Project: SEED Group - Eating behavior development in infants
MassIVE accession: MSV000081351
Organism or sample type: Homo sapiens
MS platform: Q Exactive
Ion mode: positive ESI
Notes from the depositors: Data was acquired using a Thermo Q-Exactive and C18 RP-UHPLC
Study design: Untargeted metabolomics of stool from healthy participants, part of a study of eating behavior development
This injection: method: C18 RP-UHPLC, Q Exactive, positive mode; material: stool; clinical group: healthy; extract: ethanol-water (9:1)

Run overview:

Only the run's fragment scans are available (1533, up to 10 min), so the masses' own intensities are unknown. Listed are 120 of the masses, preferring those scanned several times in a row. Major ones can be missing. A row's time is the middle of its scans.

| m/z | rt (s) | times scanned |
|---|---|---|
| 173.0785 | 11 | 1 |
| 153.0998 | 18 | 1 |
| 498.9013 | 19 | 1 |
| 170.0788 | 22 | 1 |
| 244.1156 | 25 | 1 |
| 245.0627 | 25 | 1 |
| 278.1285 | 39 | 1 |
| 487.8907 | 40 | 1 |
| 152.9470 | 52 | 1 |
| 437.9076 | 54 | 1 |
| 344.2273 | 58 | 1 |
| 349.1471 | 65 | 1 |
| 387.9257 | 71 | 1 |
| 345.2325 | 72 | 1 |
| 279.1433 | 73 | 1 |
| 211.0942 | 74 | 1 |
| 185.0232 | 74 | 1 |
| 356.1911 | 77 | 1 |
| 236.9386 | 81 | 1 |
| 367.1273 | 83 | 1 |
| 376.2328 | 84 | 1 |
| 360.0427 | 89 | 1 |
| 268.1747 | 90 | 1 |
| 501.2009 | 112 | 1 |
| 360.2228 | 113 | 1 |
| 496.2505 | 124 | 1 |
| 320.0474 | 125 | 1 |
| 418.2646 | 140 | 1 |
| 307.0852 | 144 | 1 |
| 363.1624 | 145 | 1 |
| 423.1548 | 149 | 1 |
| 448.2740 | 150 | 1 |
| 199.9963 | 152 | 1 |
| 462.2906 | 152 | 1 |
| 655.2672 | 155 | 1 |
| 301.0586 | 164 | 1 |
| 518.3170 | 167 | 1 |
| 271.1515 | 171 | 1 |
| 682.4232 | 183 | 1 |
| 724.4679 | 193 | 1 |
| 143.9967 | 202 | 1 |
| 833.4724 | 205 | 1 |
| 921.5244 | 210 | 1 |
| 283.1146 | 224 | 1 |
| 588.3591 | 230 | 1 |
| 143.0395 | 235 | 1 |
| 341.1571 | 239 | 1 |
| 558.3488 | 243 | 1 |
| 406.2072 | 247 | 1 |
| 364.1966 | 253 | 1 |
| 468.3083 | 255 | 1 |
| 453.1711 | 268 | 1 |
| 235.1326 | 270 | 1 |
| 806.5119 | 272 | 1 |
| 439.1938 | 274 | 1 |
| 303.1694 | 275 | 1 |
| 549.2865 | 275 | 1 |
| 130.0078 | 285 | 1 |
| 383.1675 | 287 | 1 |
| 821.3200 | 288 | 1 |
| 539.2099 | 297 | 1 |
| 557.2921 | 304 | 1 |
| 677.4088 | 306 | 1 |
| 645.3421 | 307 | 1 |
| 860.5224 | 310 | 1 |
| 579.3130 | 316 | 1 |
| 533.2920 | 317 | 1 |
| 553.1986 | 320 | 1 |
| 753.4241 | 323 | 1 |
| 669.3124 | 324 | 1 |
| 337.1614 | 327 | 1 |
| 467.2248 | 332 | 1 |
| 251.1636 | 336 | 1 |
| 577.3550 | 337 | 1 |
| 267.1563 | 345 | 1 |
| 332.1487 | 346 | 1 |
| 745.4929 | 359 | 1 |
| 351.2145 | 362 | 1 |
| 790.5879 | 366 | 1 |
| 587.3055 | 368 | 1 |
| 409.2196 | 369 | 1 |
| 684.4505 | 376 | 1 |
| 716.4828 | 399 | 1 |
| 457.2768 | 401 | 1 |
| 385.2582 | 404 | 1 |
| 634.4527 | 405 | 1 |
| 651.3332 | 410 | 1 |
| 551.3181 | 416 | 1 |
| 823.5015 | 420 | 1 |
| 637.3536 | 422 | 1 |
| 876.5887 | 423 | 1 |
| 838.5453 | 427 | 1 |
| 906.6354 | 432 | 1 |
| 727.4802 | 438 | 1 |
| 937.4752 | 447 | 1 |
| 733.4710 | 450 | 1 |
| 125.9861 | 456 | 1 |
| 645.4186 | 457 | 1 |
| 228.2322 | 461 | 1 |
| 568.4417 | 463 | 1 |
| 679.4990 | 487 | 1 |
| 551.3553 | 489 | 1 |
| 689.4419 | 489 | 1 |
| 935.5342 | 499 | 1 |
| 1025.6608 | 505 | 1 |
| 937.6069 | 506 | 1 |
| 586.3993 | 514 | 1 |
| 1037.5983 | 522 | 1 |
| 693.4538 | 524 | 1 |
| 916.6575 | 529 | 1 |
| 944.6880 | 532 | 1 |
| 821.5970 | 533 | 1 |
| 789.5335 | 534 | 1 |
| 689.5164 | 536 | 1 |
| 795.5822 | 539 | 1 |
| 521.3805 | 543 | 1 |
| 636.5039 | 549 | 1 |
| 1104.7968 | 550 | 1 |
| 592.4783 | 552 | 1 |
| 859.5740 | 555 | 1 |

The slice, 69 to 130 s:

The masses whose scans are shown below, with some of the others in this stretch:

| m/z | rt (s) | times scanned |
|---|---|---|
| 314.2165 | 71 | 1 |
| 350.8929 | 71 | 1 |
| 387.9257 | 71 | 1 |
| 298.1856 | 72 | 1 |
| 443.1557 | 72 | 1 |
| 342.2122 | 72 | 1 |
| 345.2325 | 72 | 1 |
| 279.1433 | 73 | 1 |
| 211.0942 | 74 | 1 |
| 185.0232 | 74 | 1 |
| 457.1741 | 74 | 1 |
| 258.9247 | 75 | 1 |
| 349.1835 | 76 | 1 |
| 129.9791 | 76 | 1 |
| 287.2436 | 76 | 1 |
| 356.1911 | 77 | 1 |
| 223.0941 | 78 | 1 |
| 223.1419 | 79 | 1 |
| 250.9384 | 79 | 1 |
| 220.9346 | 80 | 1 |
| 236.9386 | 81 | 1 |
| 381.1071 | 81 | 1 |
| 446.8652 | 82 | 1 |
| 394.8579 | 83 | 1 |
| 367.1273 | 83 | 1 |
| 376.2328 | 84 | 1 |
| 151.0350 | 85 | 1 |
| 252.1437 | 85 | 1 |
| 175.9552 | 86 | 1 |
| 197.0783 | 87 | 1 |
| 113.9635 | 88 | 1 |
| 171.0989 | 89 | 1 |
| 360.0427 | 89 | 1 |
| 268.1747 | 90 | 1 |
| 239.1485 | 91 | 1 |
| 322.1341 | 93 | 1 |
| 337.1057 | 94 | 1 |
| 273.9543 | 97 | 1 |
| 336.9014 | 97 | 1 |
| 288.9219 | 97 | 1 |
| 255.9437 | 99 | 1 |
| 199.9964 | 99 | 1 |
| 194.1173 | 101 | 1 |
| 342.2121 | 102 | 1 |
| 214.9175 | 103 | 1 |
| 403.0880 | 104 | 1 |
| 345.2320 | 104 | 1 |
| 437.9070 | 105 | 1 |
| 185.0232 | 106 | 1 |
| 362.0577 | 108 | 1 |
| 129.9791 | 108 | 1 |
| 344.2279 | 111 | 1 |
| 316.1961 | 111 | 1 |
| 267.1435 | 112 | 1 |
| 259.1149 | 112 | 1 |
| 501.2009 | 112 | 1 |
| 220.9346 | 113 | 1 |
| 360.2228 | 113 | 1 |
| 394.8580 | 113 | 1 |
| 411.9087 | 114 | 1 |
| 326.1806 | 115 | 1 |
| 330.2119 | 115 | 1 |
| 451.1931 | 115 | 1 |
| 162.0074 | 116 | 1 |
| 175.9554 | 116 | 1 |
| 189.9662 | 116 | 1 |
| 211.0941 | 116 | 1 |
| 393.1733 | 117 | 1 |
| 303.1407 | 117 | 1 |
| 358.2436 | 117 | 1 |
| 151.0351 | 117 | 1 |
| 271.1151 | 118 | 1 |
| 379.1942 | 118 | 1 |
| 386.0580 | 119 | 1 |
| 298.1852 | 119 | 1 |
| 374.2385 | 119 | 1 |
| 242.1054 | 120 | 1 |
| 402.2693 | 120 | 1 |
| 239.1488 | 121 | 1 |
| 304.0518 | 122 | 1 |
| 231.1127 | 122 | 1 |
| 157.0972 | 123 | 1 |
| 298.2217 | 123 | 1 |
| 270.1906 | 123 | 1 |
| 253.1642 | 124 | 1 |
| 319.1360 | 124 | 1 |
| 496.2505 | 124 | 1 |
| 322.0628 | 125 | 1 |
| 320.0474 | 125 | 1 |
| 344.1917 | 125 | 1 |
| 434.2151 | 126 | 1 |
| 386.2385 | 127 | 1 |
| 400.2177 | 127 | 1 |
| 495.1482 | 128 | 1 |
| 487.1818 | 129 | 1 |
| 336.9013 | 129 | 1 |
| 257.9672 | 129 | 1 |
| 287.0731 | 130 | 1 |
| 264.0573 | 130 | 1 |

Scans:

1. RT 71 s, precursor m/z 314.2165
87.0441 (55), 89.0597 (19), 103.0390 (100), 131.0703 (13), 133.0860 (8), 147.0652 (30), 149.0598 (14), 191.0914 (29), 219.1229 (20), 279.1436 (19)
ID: Ion formula probably C13H32NO7+. Estimated probability 0.59.
Fragment ions:
- 219.1229: C10H19O5+
- 149.0598: C9H9O2+
- 147.0652: C6H11O4+
- 131.0703: C6H11O3+
- 103.0390: C4H7O3+
- 89.0597: C4H9O2+
- 87.0441: C4H7O2+

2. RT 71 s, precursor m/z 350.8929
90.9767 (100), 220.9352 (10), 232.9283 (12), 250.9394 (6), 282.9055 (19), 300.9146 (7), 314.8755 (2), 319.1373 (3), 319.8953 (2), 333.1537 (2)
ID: Likely inorganic or metal-containing ion. Estimated probability 0.80.

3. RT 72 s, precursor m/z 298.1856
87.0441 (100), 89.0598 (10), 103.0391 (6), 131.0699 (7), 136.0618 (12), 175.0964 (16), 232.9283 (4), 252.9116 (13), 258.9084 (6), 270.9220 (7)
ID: Likely formula C12H24O7 ([M+NH4]+, ion C12H28NO7+). Estimated probability 0.94.
Fragment ions:
- 131.0699: C6H11O3+
- 103.0391: C4H7O3+
- 89.0598: C4H9O2+
- 87.0441: C4H7O2+
Chance of each structure for C12H24O7 [M+NH4]+:
- O=CCOCCOCCOCCOCCOCCO: 0.12
- 1,4,7,10,13,16-hexaoxacyclooctadecan-2-ol, OC1COCCOCCOCCOCCOCCO1: 0.06
- other: 0.82

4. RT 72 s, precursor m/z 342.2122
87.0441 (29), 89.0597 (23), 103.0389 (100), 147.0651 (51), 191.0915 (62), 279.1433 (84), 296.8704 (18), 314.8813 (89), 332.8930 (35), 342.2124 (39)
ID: Likely formula C14H28O8 ([M+NH4]+, ion C14H32NO8+). Estimated probability 0.89.
Fragment ions:
- 342.2124: C14H32NO8+ precursor
- 279.1433: C12H23O7+
- 147.0651: C6H11O4+
- 103.0389: C4H7O3+
- 89.0597: C4H9O2+
- 87.0441: C4H7O2+
Chance of each structure for C14H28O8 [M+NH4]+:
- CCOC(=O)COCCOCCOCCOCCOCCO: 0.07
- CCOC(COCCOCCOCCOCC(=O)O)OCC (in silico): 0.05
- other: 0.88

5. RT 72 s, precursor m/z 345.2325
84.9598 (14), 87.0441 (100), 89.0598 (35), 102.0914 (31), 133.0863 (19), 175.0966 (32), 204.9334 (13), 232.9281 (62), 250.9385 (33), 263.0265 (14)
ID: Small ions: 102.0914 C5H12NO+, 89.0598 C4H9O2+, 87.0441 C4H7O2+.

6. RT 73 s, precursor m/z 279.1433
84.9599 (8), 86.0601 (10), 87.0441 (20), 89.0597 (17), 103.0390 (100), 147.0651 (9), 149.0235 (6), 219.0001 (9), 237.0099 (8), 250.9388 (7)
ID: Ion formula probably C12H23O7+. A better scan would help confirm this. Estimated probability 0.79.
Fragment ions:
- 149.0235: C8H5O3+
- 147.0651: C6H11O4+
- 103.0390: C4H7O3+
- 89.0597: C4H9O2+
- 87.0441: C4H7O2+
Chance of each structure for C12H22O7 [M+H]+:
- 1,4,7,10,13,16-hexaoxacyclooctadecan-2-one, O=C1COCCOCCOCCOCCOCCO1: 0.26
- other: 0.74

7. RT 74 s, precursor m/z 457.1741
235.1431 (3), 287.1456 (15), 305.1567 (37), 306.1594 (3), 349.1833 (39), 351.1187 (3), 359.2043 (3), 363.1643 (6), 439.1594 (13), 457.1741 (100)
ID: Candidate ion formulas, none certain: C16H36NaO9P2+, score 0.20.

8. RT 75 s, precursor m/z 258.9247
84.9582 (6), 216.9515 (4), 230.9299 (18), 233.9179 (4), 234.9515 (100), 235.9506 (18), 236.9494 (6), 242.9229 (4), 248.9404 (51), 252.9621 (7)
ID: Likely inorganic or metal-containing ion. Estimated probability 0.80.

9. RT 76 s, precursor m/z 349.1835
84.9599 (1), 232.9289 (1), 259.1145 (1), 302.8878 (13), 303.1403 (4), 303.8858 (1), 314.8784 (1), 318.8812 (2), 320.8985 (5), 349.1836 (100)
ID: Ion formula probably C14H30NaO8+. A better scan would help confirm this.

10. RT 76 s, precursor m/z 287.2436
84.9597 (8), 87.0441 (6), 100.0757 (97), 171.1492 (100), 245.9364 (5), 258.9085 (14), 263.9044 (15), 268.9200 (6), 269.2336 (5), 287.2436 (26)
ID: Candidate ion formulas, none certain: C14H31N4O2+, score 0.51. If right, neutral C14H30N4O2, [M+H]+. If C14H31N4O2+: peaks explained: 269.2336 C14H29N4O+, 171.1492 C9H19N2O+, 100.0757 C5H10NO+, 87.0441 C4H7O2+.

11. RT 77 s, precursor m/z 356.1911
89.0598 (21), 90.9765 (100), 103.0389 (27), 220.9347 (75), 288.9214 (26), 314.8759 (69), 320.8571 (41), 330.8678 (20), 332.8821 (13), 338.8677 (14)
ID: Ion formula probably C14H30NO9+. The call may need more than this one scan. Much of the strong signal is not assigned to this ion.

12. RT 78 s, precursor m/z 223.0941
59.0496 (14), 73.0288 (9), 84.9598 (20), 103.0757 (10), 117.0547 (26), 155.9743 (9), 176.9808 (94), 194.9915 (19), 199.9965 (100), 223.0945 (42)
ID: Ion formula probably C10H16NaO4+. Much of the strong signal is not assigned to this ion.

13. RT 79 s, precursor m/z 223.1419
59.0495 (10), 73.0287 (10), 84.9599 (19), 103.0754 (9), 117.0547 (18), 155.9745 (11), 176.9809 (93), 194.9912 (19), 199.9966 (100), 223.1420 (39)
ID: Ion formula probably C10H20N2NaO2+. Another ion of the same compound would help confirm this. Much of the strong signal is not assigned to this ion.

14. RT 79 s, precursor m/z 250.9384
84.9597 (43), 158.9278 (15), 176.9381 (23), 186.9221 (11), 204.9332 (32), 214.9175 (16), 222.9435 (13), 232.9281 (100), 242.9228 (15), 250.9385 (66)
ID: Likely inorganic or metal-containing ion. Estimated probability 0.80.

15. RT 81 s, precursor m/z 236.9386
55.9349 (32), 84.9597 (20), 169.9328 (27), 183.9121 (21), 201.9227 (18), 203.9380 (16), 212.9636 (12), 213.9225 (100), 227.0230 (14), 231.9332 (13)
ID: Likely inorganic or metal-containing ion. Estimated probability 0.80.

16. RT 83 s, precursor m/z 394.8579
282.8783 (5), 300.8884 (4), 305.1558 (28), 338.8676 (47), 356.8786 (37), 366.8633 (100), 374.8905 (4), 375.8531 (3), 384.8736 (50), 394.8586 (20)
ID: Likely inorganic or metal-containing ion. Estimated probability 0.80.

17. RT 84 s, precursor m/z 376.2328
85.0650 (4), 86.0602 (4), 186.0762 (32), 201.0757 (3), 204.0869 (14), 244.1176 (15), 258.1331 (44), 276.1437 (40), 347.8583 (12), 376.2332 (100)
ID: Candidate ion formulas, none certain: C18H34NO7+, score 0.74. If C18H34NO7+: peaks explained: 276.1437 C12H22NO6+, 258.1331 C12H20NO5+, 244.1176 C11H18NO5+, 204.0869 C8H14NO5+, 201.0757 C9H13O5+, 186.0762 C8H12NO4+, 85.0650 C5H9O+.

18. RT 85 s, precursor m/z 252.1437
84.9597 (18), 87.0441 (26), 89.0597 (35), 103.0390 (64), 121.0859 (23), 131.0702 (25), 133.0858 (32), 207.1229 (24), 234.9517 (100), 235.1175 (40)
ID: Likely formula C10H18O6 ([M+NH4]+, ion C10H22NO6+). Estimated probability 0.88.
Fragment ions:
- 235.1175: C10H19O6+
- 207.1229: C9H19O5+
- 131.0702: C6H11O3+
- 121.0859: C5H13O3+
- 103.0390: C4H7O3+
- 89.0597: C4H9O2+
- 87.0441: C4H7O2+
Chance of each structure for C10H18O6 [M+NH4]+:
- O=C1COCCOCCOCCOCCO1 (in silico): 0.20
- other: 0.80

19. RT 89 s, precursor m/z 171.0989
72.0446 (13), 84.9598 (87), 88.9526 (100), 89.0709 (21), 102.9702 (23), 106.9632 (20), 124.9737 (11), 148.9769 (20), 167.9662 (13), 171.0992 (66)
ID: No confident match or formula.

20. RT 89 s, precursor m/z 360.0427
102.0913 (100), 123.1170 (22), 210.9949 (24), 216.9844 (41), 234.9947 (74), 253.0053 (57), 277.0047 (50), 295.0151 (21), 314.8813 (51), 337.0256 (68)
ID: Small ions: 123.1170 C9H15+, 102.0913 C5H12NO+.

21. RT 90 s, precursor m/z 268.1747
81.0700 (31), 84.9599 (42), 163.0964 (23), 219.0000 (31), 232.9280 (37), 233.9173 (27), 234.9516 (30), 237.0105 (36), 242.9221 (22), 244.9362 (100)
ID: Small ions: 163.0964 C7H15O4+, 81.0700 C6H9+.

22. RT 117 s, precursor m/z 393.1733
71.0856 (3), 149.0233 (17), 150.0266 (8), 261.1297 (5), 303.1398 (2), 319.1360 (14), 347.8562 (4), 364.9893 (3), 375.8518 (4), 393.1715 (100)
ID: Ion formula probably C15H30NaO10+. Estimated probability 0.64.
Fragment ions:
- 393.1715: C15H30NaO10+ precursor
- 319.1360: C12H24NaO8+
- 149.0233: C8H5O3+
- 71.0856: C5H11+

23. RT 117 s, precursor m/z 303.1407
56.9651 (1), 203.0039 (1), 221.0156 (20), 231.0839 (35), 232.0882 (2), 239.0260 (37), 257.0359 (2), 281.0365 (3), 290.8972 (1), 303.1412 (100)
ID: Ion formula probably C12H24NaO7+. Another ion of the same compound would help confirm this.

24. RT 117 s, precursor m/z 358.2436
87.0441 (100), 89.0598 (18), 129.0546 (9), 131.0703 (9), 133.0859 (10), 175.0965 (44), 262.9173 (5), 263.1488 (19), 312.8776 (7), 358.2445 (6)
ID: Small ions: 131.0703 C6H11O3+, 129.0546 C6H9O3+, 89.0598 C4H9O2+, 87.0441 C4H7O2+.

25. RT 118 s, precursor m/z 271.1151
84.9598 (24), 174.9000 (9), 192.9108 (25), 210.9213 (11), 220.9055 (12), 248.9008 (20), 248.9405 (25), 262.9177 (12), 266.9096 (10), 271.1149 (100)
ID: Likely inorganic or metal-containing ion. Estimated probability 0.80.

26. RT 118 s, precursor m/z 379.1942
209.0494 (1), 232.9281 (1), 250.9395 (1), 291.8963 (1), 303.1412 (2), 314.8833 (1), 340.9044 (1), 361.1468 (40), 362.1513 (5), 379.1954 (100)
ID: The ion is C15H32NaO9+. Another ion of the same compound would help confirm this.

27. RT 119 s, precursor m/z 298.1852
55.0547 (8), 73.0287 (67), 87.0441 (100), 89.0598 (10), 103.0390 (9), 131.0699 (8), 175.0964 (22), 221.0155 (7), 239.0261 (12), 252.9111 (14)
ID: Ion formula probably C12H28NO7+. A better scan would help confirm this. Estimated probability 0.70.
Fragment ions:
- 131.0699: C6H11O3+
- 103.0390: C4H7O3+
- 89.0598: C4H9O2+
- 87.0441: C4H7O2+
- 73.0287: C3H5O2+
- 55.0547: C4H7+
Chance of each structure for C12H24O7 [M+NH4]+:
- O=CCOCCOCCOCCOCCOCCO: 0.12
- 1,4,7,10,13,16-hexaoxacyclooctadecan-2-ol, OC1COCCOCCOCCOCCOCCO1: 0.04
- other: 0.84

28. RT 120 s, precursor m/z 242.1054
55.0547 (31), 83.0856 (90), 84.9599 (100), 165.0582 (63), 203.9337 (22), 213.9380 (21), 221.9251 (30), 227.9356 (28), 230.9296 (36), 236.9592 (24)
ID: Small ions: 83.0856 C6H11+, 55.0547 C4H7+.

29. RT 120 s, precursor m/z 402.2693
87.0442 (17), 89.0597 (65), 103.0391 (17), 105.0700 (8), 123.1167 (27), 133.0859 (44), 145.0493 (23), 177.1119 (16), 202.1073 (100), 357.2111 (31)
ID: Ion formula probably C17H40NO9+. Estimated probability 0.53.
Fragment ions:
- 357.2111: C15H33O9+
- 202.1073: C9H16NO4+
- 177.1119: C8H17O4+
- 145.0493: C6H9O4+
- 123.1167: C9H15+
- 105.0700: C8H9+
- 103.0391: C4H7O3+
- 89.0597: C4H9O2+
- 87.0442: C4H7O2+

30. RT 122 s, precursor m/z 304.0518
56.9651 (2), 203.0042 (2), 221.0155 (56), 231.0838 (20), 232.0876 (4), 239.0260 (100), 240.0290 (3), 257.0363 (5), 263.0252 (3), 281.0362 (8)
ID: Likely metal adduct ion. Estimated probability 0.55.

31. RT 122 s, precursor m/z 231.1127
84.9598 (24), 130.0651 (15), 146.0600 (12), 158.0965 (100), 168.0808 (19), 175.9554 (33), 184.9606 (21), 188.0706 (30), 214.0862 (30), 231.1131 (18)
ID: [M+H]+ of C13H14N2O2, probably Tetrahydroharman-3-carboxylic acid, CC1NC(C(=O)O)Cc2c1[nH]c1ccccc21. Estimated probability 0.71.
Fragment ions:
- 231.1131: C13H15N2O2+ precursor
- 214.0862: C13H12NO2+
- 188.0706: C11H10NO2+
- 168.0808: C12H10N+
- 158.0965: C11H12N+
- 146.0600: C9H8NO+
- 130.0651: C9H8N+ indolylmethyl (quinolinium)
Chance of each structure for C13H14N2O2 [M+H]+:
- Tetrahydroharman-3-carboxylic acid, CC1NC(C(=O)O)Cc2c1[nH]c1ccccc21: 0.71
- other: 0.29

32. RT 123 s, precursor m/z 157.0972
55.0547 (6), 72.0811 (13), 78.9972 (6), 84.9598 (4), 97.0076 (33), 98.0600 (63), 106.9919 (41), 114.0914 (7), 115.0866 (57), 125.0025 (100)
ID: Likely formula C7H12N2O2 ([M+H]+, ion C7H13N2O2+). Much of the strong signal is not assigned to this ion.

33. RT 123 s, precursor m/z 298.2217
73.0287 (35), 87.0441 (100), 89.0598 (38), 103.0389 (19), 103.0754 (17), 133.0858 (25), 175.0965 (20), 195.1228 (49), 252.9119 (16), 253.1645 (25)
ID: Losses from the precursor: C2H7N to 253.1645. Small ions: 89.0598 C4H9O2+, 87.0441 C4H7O2+, 73.0287 C3H5O2+.

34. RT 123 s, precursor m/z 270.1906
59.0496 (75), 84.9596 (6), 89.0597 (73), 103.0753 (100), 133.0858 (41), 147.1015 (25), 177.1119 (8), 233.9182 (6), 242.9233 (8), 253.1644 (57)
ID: Best structure, with high confidence: 2,5,8,11,14-Pentaoxahexadecan-16-ol, COCCOCCOCCOCCOCCO (C11H24O6, [M+NH4]+). Estimated probability 0.91.
Fragment ions:
- 253.1644: C11H25O6+
- 177.1119: C8H17O4+
- 147.1015: C7H15O3+
- 103.0753: C5H11O2+
- 89.0597: C4H9O2+
- 59.0496: C3H7O+
Chance of each structure for C11H24O6 [M+NH4]+:
- 2,5,8,11,14-Pentaoxahexadecan-16-ol, COCCOCCOCCOCCOCCO: 0.91
- other: 0.09

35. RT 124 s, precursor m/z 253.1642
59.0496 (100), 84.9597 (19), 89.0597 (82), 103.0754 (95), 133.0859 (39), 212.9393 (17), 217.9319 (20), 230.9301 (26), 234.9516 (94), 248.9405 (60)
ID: Comes out with scan 34, and the two masses fit one molecule, C11H24O6, as [M+NH4]+ there and [M+H]+ here. Tentatively 2,5,8,11,14-Pentaoxahexadecan-16-ol, COCCOCCOCCOCCOCCO or a related isomer (C11H24O6, [M+H]+). Estimated probability 0.59. Likely class: Organooxygen compounds.
Fragment ions:
- 103.0754: C5H11O2+
- 89.0597: C4H9O2+
- 59.0496: C3H7O+
Chance of each structure for C11H24O6 [M+H]+:
- 2,5,8,11,14-Pentaoxahexadecan-16-ol, COCCOCCOCCOCCOCCO: 0.44
- other: 0.56

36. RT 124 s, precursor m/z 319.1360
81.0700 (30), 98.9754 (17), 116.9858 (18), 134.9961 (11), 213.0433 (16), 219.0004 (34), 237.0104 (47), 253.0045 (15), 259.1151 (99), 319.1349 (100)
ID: Likely formula C12H24O8 ([M+Na]+, ion C12H24NaO8+).

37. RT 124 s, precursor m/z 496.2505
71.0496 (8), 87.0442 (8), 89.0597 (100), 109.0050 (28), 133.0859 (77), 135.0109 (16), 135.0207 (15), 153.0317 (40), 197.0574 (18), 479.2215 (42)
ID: Likely formula C18H39O12P ([M+NH4]+, ion C18H43NO12P+). A better scan would help confirm this. Estimated probability 0.74.
Fragment ions:
- 197.0574: C6H14O5P+
- 153.0317: C4H10O4P+
- 135.0207: C4H8O3P+
- 109.0050: C2H6O3P+
- 89.0597: C4H9O2+
- 87.0442: C4H7O2+
- 71.0496: C4H7O+
Chance of each structure for C18H39O12P [M+NH4]+:
- O=P(O)(O)CCOCCOCCOCCOCCOCCOCCOCCOCCO (in silico): 0.13
- other: 0.87

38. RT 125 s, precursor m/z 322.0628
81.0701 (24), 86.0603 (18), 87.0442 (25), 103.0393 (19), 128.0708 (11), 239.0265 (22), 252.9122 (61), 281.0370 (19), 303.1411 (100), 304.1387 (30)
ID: Small ions: 128.0708 C6H10NO2+, 103.0393 C4H7O3+, 87.0442 C4H7O2+, 86.0603 C4H8NO+, 81.0701 C6H9+.

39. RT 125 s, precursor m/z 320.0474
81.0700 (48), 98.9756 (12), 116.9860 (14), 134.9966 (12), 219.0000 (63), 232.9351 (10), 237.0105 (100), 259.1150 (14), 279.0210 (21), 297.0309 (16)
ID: Small ions: 81.0700 C6H9+.

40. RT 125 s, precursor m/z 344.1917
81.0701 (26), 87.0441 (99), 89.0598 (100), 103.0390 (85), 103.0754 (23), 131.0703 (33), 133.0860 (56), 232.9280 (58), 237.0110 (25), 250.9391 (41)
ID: Ion formula probably C13H30NO9+. Estimated probability 0.84.
Fragment ions:
- 131.0703: C6H11O3+
- 103.0754: C5H11O2+
- 103.0390: C4H7O3+
- 89.0598: C4H9O2+
- 87.0441: C4H7O2+
- 81.0701: C6H9+

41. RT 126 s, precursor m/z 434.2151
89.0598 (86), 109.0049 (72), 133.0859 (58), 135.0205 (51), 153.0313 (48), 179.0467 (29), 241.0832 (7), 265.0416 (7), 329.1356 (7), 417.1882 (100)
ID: Likely formula C16H33O10P ([M+NH4]+, ion C16H37NO10P+). Estimated probability 0.77.
Fragment ions:
- 417.1882: C16H34O10P+
- 329.1356: C12H26O8P+
- 241.0832: C8H18O6P+
- 179.0467: C6H12O4P+
- 153.0313: C4H10O4P+
- 135.0205: C4H8O3P+
- 109.0049: C2H6O3P+
- 89.0598: C4H9O2+
Chance of each structure for C16H33O10P [M+NH4]+:
- O=P1(O)CCOCCOCCOCCOCCOCCOCCOCCO1 (in silico): 0.18
- other: 0.82

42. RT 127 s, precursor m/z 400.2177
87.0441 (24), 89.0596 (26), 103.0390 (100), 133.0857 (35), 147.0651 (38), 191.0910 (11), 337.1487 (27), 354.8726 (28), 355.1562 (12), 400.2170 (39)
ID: Likely formula C16H30O10 ([M+NH4]+, ion C16H34NO10+). Estimated probability 0.79.
Fragment ions:
- 400.2170: C16H34NO10+ precursor
- 337.1487: C14H25O9+
- 191.0910: C8H15O5+
- 147.0651: C6H11O4+
- 103.0390: C4H7O3+
- 89.0596: C4H9O2+
- 87.0441: C4H7O2+

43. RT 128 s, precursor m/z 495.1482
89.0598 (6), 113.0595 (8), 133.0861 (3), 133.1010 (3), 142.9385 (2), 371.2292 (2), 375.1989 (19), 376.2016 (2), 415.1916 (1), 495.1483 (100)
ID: Small ions: 113.0595 C6H9O2+, 89.0598 C4H9O2+.

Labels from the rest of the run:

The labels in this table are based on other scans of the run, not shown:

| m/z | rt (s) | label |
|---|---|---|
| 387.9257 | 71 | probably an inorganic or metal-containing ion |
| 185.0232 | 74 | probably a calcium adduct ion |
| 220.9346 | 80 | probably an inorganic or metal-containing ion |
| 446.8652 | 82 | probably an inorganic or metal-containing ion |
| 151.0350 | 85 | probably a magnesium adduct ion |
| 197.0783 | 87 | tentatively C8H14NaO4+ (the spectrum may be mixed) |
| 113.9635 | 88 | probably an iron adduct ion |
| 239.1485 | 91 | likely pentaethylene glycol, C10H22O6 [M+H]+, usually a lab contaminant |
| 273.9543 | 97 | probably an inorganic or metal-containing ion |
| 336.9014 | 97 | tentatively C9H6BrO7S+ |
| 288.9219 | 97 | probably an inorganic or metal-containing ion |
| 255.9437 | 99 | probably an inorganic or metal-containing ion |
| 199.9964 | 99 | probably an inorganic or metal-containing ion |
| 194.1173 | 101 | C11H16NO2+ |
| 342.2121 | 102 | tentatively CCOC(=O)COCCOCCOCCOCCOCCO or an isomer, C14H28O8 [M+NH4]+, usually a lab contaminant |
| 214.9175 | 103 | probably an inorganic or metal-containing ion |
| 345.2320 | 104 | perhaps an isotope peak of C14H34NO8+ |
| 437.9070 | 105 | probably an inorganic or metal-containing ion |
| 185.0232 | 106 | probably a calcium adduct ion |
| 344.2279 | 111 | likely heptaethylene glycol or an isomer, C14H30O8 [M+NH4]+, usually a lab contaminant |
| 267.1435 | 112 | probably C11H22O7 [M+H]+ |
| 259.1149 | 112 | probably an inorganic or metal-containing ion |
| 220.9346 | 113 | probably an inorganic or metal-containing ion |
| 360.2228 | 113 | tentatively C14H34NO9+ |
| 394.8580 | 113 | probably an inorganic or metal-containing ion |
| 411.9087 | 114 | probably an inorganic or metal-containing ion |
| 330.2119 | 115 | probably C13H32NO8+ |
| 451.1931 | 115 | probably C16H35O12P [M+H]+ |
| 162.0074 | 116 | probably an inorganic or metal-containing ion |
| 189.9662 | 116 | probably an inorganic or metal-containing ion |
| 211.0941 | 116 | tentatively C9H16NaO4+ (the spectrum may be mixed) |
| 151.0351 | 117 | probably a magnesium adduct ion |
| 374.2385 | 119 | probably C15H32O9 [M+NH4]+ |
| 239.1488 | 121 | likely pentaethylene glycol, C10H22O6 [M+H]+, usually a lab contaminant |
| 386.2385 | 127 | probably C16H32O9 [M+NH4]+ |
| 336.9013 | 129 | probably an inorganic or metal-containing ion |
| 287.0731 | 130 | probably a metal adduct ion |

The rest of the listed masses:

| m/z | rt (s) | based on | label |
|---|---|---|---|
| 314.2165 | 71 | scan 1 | tentatively C13H32NO7+ |
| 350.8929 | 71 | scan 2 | probably an inorganic or metal-containing ion |
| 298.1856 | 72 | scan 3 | probably C12H24O7 [M+NH4]+ |
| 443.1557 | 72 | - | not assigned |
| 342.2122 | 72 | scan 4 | probably C14H28O8 [M+NH4]+ |
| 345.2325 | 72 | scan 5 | not assigned |
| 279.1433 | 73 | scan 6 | tentatively C12H23O7+ |
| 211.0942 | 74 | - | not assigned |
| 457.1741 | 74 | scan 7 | not assigned |
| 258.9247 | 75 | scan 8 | probably an inorganic or metal-containing ion |
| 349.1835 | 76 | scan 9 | tentatively C14H30NaO8+ |
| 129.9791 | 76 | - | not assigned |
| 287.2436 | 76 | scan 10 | not assigned |
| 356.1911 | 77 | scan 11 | tentatively C14H30NO9+ (the spectrum may be mixed) |
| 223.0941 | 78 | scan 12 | tentatively C10H16NaO4+ (the spectrum may be mixed) |
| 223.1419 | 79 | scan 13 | tentatively C10H20N2NaO2+ (the spectrum may be mixed) |
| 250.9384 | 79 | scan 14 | probably an inorganic or metal-containing ion |
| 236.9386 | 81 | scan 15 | probably an inorganic or metal-containing ion |
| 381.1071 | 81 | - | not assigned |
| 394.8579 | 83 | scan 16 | probably an inorganic or metal-containing ion |
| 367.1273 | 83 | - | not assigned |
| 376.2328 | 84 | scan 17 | not assigned |
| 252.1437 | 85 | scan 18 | probably C10H18O6 [M+NH4]+ |
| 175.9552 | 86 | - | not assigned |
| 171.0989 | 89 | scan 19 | not assigned |
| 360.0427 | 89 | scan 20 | not assigned |
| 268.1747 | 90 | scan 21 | not assigned |
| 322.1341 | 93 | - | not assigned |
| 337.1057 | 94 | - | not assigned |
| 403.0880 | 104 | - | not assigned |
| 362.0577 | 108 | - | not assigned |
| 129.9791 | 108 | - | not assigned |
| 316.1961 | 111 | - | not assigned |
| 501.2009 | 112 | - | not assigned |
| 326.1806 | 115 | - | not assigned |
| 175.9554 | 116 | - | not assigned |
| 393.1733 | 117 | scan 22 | tentatively C15H30NaO10+ |
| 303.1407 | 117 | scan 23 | tentatively C12H24NaO7+ |
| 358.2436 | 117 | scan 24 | not assigned |
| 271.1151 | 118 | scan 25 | probably an inorganic or metal-containing ion |
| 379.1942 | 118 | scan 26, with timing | probably [M+Na]+ of the molecule that gives 374.2385 (C15H32O9) |
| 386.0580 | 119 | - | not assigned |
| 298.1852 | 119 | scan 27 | tentatively C12H28NO7+ |
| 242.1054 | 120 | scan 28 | not assigned |
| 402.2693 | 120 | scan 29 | tentatively C17H40NO9+ |
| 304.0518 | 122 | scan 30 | probably a metal adduct ion |
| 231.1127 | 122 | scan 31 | likely Tetrahydroharman-3-carboxylic acid, C13H14N2O2 [M+H]+ |
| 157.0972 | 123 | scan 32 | probably C7H12N2O2 [M+H]+ (the spectrum may be mixed) |
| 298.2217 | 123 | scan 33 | not assigned |
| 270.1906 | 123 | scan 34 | 2,5,8,11,14-Pentaoxahexadecan-16-ol, C11H24O6 [M+NH4]+, usually a lab contaminant |
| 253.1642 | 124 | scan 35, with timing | probably [M+H]+ of the molecule that gives 270.1906 (2,5,8,11,14-Pentaoxahexadecan-16-ol), usually a lab contaminant |
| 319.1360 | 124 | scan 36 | probably C12H24O8 [M+Na]+ |
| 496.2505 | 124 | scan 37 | probably C18H39O12P [M+NH4]+ |
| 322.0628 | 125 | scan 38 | not assigned |
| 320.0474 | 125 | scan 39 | not assigned |
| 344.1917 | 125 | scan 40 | tentatively C13H30NO9+ |
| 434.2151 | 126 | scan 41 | probably C16H33O10P [M+NH4]+ |
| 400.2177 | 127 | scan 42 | probably C16H30O10 [M+NH4]+ |
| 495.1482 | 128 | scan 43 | not assigned |
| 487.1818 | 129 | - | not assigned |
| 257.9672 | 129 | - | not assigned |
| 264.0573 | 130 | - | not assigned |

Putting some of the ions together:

- At 119 s, 2 masses probably come from one molecule, C15H32O9: 374.2385 [M+NH4]+ and 379.1942 [M+Na]+.
- At 123 s, 2 masses probably come from one molecule, 2,5,8,11,14-Pentaoxahexadecan-16-ol (C11H24O6), usually a lab contaminant: 270.1906 [M+NH4]+ and 253.1642 [M+H]+.